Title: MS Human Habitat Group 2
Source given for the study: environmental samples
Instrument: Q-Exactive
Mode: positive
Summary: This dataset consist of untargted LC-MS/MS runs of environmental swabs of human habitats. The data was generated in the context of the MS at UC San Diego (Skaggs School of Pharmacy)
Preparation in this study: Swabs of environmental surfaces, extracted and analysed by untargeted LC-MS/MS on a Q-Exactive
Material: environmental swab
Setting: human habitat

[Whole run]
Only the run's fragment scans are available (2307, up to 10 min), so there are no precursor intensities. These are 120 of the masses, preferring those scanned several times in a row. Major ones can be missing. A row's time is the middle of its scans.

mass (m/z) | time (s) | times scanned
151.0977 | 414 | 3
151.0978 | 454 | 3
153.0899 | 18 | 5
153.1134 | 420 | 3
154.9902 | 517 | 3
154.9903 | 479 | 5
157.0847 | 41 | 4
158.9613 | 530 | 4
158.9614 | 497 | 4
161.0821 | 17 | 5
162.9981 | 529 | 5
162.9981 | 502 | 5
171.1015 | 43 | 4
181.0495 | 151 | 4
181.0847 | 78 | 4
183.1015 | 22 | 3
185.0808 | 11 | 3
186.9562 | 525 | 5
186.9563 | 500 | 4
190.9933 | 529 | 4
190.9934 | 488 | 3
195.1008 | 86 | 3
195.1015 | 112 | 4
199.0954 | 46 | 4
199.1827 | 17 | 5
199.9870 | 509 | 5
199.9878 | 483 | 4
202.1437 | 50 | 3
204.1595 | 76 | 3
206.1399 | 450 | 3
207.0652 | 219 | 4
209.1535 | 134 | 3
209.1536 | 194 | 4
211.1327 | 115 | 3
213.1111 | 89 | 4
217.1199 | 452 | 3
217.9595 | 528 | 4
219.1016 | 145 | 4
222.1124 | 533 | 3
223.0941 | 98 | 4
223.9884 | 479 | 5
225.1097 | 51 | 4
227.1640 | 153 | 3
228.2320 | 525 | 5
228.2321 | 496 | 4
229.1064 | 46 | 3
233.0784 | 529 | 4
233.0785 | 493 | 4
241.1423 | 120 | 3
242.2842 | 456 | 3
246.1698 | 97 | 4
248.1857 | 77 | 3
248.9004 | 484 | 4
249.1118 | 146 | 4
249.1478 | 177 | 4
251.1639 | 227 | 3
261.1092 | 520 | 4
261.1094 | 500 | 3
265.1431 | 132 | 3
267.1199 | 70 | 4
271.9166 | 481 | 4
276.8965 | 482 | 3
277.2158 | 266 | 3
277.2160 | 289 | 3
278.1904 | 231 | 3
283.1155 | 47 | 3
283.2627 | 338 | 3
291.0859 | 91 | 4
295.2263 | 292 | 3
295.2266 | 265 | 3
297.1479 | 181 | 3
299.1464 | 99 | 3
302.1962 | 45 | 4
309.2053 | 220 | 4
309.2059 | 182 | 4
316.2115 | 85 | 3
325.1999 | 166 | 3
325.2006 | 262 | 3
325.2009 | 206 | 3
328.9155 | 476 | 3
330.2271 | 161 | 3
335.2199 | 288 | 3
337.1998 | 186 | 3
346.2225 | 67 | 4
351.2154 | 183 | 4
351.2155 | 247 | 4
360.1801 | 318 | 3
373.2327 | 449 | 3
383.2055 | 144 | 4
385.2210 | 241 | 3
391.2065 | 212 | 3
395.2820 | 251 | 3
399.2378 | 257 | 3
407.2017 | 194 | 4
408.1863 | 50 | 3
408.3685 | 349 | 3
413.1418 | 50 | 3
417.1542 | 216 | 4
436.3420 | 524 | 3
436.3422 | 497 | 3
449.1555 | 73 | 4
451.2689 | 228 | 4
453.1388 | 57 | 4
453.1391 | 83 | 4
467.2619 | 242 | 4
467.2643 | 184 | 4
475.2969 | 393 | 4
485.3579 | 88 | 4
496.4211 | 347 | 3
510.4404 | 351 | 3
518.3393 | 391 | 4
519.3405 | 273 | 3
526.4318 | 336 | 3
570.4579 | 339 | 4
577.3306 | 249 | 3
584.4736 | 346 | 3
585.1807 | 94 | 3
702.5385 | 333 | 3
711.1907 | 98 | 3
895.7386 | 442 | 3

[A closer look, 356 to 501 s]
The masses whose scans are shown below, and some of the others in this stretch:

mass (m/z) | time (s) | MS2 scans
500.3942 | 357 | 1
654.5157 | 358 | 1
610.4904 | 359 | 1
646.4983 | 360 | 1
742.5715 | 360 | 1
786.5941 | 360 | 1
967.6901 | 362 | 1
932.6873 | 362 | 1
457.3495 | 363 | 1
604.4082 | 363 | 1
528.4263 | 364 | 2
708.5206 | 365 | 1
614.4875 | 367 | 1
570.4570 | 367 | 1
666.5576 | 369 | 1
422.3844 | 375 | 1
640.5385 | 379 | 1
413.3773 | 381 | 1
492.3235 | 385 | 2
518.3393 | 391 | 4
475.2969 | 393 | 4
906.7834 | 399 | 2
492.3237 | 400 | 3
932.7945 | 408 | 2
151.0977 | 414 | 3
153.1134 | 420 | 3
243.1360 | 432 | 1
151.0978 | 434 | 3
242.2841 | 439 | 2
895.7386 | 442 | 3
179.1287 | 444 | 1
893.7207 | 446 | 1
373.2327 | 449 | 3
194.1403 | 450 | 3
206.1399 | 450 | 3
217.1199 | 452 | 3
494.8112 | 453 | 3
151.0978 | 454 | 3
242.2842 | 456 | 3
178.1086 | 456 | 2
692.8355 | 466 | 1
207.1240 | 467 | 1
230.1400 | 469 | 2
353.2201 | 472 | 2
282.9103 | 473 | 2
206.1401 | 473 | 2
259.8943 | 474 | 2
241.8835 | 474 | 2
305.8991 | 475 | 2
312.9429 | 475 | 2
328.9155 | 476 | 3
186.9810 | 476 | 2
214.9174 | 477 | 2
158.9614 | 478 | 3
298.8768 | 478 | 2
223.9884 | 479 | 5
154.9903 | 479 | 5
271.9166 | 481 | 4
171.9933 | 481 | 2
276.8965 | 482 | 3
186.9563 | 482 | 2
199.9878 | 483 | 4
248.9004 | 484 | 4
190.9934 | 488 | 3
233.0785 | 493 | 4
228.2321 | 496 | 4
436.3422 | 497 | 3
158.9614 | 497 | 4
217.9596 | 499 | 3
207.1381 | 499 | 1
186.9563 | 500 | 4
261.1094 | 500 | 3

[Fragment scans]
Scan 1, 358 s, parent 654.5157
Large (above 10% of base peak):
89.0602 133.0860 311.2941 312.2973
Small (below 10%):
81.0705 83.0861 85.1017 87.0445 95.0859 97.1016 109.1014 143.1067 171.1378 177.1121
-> Likely CCCCCCCCCCCCCCCCCC(=O)OCCOCCOCCOCCOCCOCCOCCOCCO or a close isomer (C34H68O10, [M+NH4]+). Estimated probability 0.71.
Peak formulas, by exact mass: 311.2941: C20H39O2+ | 109.1014: C8H13+ | 97.1016: C7H13+ | 95.0859: C7H11+ | 85.1017: C6H13+ | 81.0705: C6H9+

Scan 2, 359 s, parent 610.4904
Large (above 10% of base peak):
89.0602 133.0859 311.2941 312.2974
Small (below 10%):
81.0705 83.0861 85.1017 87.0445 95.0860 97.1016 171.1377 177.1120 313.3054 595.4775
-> Tentatively CCCCCCCCCCCCCCCCCC(=O)OCCOCCOCCOCCOCCOCCOCCO or a related isomer (C32H64O9, [M+NH4]+). Estimated probability 0.65.
Peak formulas, by exact mass: 311.2941: C20H39O2+ | 171.1377: C10H19O2+ | 97.1016: C7H13+ | 95.0860: C7H11+ | 85.1017: C6H13+ | 83.0861: C6H11+ | 81.0705: C6H9+

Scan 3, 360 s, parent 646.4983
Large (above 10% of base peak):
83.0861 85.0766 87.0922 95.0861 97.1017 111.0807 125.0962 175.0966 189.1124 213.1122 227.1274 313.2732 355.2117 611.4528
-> By mass alone: 111.0807 C7H11O+, 97.1017 C7H13+, 95.0861 C7H11+, 87.0922 C4H11N2+, 85.0766 C4H9N2+, 83.0861 C6H11+.

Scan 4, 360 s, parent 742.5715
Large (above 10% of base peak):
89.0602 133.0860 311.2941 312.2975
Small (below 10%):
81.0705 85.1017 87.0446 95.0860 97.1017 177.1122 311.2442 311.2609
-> Tentatively CCCCCCCCCCCCCCCCCC(=O)OCCOCCOCCOCCOCCOCCOCCOCCOCCOCCO or a related isomer (C38H76O12, [M+NH4]+). Estimated probability 0.66.
Peak formulas, by exact mass: 311.2941: C20H39O2+ | 177.1122: C8H17O4+ | 89.0602: C4H9O2+

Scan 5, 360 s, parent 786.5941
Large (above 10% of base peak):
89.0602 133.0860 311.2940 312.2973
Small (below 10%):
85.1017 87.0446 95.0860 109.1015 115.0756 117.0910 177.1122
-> Tentatively CCCCCCCCCCCCCCCCCC(=O)OCCOCCOCCOCCOCCOCCOCCOCCOCCOCCOCCO or a related isomer (C40H80O13, [M+NH4]+). Estimated probability 0.66.
Peak formulas, by exact mass: 311.2940: C20H39O2+ | 177.1122: C8H17O4+ | 117.0910: C6H13O2+ | 89.0602: C4H9O2+ | 87.0446: C4H7O2+

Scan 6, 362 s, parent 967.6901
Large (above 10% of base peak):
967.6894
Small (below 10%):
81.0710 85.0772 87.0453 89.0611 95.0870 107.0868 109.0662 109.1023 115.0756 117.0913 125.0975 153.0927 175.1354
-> Ion formula probably C49H100NaO16+. Another ion of the same compound would help confirm this.

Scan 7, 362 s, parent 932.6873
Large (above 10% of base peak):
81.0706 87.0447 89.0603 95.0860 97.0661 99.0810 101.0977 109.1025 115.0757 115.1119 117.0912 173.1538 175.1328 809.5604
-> By mass alone: 173.1538 C10H21O2+, 117.0912 C6H13O2+, 115.1119 C7H15O+, 115.0757 C6H11O2+, 99.0810 C6H11O+, 95.0860 C7H11+, 89.0603 C4H9O2+, 87.0447 C4H7O2+, 81.0706 C6H9+.

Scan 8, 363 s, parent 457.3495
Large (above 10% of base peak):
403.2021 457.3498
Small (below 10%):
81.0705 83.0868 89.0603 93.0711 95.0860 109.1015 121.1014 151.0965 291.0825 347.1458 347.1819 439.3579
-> Ion formula C24H50NaO6+; adduct and structure open. Another ion of the same compound would help confirm this.

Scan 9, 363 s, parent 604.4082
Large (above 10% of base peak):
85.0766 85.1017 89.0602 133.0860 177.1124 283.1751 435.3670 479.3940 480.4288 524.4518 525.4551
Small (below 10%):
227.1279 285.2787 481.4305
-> Ion formula probably C28H62NO10S+. The call may need more than this one scan. Estimated probability 0.58.
Structure candidates for C28H58O10S [M+NH4]+, most likely first: CCCCCCCCCCCCCCCCOCCOCCOCCOCCOCCOCCOS(=O)(=O)O, p=36% | something else, p=64%
Peak formulas, by exact mass: 479.3940: C26H55O7+ | 435.3670: C24H51O6+ | 285.2787: C18H37O2+ | 283.1751: C12H27O7+ | 227.1279: C12H19O4+ | 177.1124: C8H17O4+ | 89.0602: C4H9O2+ | 85.1017: C6H13+

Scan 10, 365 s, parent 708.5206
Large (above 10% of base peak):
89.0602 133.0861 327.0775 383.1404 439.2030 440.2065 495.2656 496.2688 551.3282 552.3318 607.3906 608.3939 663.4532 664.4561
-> By mass alone: 89.0602 C4H9O2+.

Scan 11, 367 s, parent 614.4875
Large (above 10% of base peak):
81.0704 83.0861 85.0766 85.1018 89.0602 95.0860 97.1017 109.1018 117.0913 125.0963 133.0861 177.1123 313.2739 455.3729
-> By mass alone: 117.0913 C6H13O2+, 109.1018 C8H13+, 97.1017 C7H13+, 95.0860 C7H11+, 89.0602 C4H9O2+, 85.1018 C6H13+, 85.0766 C4H9N2+, 83.0861 C6H11+, 81.0704 C6H9+.

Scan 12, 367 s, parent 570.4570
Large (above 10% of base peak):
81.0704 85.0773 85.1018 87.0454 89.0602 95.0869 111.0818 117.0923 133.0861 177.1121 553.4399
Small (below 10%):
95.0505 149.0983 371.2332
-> Ion formula probably C29H64NO9+. The call may need more than this one scan. Estimated probability 0.67.
Structure candidates for C29H60O9 [M+NH4]+, most likely first: CCCCCCCCCCCCCOCCOCCOCCOCCOCCOCCOCCOCCO, p=11% | CC(C)CCCCCCCCCCOCCOCCOCCOCCOCCOCCOCCOCCO, p=4% | something else, p=85%
Peak formulas, by exact mass: 177.1121: C8H17O4+ | 89.0602: C4H9O2+ | 85.1018: C6H13+ | 81.0704: C6H9+

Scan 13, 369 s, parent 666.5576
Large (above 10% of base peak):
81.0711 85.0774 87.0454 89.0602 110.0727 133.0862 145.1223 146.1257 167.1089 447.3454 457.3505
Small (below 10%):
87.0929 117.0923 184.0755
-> By mass alone: 145.1223 C8H17O2+, 89.0602 C4H9O2+.

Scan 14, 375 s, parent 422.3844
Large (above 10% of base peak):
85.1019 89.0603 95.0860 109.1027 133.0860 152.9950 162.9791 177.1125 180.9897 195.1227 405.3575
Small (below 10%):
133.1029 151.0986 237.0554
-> Ion formula probably C23H52NO5+. Estimated probability 0.85.
Peak formulas, by exact mass: 405.3575: C23H49O5+ (NH3 lost) | 195.1227: C8H19O5+ | 95.0860: C7H11+ | 85.1019: C6H13+

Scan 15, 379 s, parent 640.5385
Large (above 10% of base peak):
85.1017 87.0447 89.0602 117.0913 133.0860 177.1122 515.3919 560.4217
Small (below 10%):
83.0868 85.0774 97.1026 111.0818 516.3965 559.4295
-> Likely formula C34H70O9 ([M+NH4]+, ion C34H74NO9+). Estimated probability 0.74.
Structure candidates for C34H70O9 [M+NH4]+, most likely first: CCCCCCCCCCCCCCCCCCOCCOCCOCCOCCOCCOCCOCCOCCO, p=29% | CCCCCCCCCCCCCCCOCC(C)OCC(C)OCC(C)OCCOCCOCCOCCOCCO, p=7% | CCCCCCCCCCCCCCCCOCC(C)OCC(C)OCCOCCOCCOCCOCCOCCO, p=4% | something else, p=60%
Peak formulas, by exact mass: 117.0913: C6H13O2+ | 87.0447: C4H7O2+ | 85.1017: C6H13+

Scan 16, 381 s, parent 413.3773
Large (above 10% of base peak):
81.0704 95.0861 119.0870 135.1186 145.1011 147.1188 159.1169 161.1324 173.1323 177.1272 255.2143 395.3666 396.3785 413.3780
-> Ion formula C29H49O+; adduct and structure open. A better scan would help confirm this. Estimated probability 0.97.
Peak formulas, by exact mass: 413.3780: precursor | 395.3666: C29H47+ (H2O lost) | 177.1272: C12H17O+ | 173.1323: C13H17+ | 161.1324: C12H17+ | 159.1169: C12H15+ | 145.1011: C11H13+ | 95.0861: C7H11+ | 81.0704: C6H9+

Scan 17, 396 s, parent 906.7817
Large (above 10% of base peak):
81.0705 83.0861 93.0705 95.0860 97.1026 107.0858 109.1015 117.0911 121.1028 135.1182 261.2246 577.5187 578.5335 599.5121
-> By mass alone: 117.0911 C6H13O2+, 109.1015 C8H13+, 107.0858 C8H11+, 95.0860 C7H11+, 93.0705 C7H9+, 83.0861 C6H11+, 81.0705 C6H9+.

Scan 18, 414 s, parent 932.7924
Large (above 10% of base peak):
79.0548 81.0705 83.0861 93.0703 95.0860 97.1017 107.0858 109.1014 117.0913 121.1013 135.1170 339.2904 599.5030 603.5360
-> Ion formula probably C57H106NO8+. Estimated probability 0.79.
Peak formulas, by exact mass: 603.5360: C39H71O4+ | 599.5030: C39H67O4+ | 339.2904: C21H39O3+ | 135.1170: C10H15+ | 117.0913: C6H13O2+ | 109.1014: C8H13+ | 107.0858: C8H11+ | 97.1017: C7H13+ | 95.0860: C7H11+ | 93.0703: C7H9+ | 83.0861: C6H11+ | 81.0705: C6H9+ | 79.0548: C6H7+

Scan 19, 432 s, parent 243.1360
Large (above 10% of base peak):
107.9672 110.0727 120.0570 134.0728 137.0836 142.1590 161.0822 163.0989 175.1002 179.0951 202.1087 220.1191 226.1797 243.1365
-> Ion formula C12H15N6+; adduct and structure open. Another ion of the same compound would help confirm this.

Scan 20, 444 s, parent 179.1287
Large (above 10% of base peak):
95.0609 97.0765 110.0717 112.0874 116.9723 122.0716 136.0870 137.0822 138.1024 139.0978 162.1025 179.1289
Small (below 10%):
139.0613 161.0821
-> Ion formula C9H15N4+; adduct and structure open. A better scan would help confirm this. Estimated probability 0.97.
Peak formulas, by exact mass: 179.1289: precursor | 162.1025: C9H12N3+ (NH3 lost) | 139.0978: C6H11N4+ (C3H4 lost) | 138.1024: C7H12N3+ (C2H3N lost) | 137.0822: C6H9N4+ (C3H6 lost) | 136.0870: C7H10N3+ (C2H5N lost) | 122.0716: C6H8N3+ (C3H7N lost) | 112.0874: C5H10N3+ (C4H5N lost) | 110.0717: C5H8N3+ (C4H7N lost) | 97.0765: C5H9N2+ (C4H6N2 lost) | 95.0609: C5H7N2+ (C4H8N2 lost)

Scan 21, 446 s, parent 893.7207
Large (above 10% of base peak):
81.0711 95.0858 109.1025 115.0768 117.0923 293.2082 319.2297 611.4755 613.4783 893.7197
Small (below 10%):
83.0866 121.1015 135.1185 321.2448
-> By mass alone: 95.0858 C7H11+.

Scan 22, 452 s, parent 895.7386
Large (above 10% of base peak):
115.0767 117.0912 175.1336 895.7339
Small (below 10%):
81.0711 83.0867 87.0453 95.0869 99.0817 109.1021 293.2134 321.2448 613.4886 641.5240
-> Ion formula probably C55H100NaO7+. Another ion of the same compound would help confirm this.

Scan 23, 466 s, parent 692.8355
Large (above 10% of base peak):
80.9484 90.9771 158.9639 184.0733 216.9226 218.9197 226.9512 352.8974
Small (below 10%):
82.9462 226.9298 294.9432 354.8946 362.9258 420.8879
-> Reads as inorganic or metal-containing ion. Estimated probability 0.80.

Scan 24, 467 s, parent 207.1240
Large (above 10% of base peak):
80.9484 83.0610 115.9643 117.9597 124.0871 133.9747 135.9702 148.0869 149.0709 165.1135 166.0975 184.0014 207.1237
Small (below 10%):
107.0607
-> Ion formula C10H15N4O+; adduct and structure open.

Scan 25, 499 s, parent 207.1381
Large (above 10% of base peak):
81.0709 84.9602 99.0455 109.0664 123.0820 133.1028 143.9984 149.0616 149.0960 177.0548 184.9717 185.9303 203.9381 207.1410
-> Ion formula probably C13H19O2+. The call may need more than this one scan. Much of the strong signal is not assigned to this ion.

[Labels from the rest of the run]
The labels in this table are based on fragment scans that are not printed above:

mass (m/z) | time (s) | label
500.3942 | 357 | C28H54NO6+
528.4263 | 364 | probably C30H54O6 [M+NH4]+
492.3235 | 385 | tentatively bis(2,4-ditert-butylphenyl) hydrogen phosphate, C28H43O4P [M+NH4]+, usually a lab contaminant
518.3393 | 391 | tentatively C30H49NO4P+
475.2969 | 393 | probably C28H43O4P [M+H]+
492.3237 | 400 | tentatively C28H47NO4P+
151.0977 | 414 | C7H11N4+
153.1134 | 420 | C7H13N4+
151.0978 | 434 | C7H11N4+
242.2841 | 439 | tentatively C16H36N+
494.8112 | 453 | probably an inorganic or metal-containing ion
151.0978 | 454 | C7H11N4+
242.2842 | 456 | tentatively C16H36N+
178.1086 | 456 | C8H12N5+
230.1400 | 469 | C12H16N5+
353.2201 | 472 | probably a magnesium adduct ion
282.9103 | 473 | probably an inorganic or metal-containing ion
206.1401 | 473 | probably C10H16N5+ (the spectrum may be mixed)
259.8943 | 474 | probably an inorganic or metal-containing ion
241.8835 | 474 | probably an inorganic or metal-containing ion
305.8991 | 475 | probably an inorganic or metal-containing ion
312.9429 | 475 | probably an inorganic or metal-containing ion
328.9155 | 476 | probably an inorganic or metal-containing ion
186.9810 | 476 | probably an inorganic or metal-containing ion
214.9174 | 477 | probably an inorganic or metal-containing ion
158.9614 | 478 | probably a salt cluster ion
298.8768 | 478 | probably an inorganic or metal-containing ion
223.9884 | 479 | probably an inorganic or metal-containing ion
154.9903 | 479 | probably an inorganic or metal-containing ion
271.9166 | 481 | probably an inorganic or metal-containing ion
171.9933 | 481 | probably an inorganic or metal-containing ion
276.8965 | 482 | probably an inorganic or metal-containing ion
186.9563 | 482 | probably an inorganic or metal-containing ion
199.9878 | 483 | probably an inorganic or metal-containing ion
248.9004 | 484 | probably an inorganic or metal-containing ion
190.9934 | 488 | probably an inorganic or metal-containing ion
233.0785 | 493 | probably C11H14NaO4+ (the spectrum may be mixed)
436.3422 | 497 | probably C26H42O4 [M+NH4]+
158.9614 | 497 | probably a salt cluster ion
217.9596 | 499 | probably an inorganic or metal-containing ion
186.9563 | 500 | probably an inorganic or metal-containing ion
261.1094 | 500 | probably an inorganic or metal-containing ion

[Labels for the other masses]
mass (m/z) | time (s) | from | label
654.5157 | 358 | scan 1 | likely CCCCCCCCCCCCCCCCCC(=O)OCCOCCOCCOCCOCCOCCOCCOCCO or an isomer, C34H68O10 [M+NH4]+, usually a lab contaminant
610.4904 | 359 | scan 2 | tentatively CCCCCCCCCCCCCCCCCC(=O)OCCOCCOCCOCCOCCOCCOCCO or an isomer, C32H64O9 [M+NH4]+, usually a lab contaminant
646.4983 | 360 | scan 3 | not assigned
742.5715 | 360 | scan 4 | tentatively CCCCCCCCCCCCCCCCCC(=O)OCCOCCOCCOCCOCCOCCOCCOCCOCCOCCO or an isomer, C38H76O12 [M+NH4]+, usually a lab contaminant
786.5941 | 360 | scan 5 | tentatively CCCCCCCCCCCCCCCCCC(=O)OCCOCCOCCOCCOCCOCCOCCOCCOCCOCCOCCO or an isomer, C40H80O13 [M+NH4]+, usually a lab contaminant
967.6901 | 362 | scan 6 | tentatively C49H100NaO16+
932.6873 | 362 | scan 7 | not assigned
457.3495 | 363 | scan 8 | probably C24H50NaO6+
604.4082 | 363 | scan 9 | tentatively C28H62NO10S+
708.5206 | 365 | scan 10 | not assigned
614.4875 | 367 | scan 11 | not assigned
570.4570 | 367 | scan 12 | tentatively C29H64NO9+
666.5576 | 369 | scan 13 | not assigned
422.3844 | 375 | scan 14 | tentatively C23H52NO5+
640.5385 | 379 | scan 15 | probably C34H70O9 [M+NH4]+
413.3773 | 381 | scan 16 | probably C29H49O+
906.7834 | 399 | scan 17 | not assigned
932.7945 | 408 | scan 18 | tentatively C57H106NO8+
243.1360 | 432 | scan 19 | probably C12H15N6+
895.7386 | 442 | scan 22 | tentatively C55H100NaO7+
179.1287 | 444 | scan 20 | probably C9H15N4+
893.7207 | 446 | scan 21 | not assigned
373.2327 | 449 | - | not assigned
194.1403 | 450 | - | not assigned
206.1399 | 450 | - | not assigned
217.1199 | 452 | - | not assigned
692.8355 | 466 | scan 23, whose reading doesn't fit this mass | not assigned
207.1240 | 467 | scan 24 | probably C10H15N4O+
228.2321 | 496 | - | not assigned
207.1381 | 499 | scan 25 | tentatively C13H19O2+ (the spectrum may be mixed)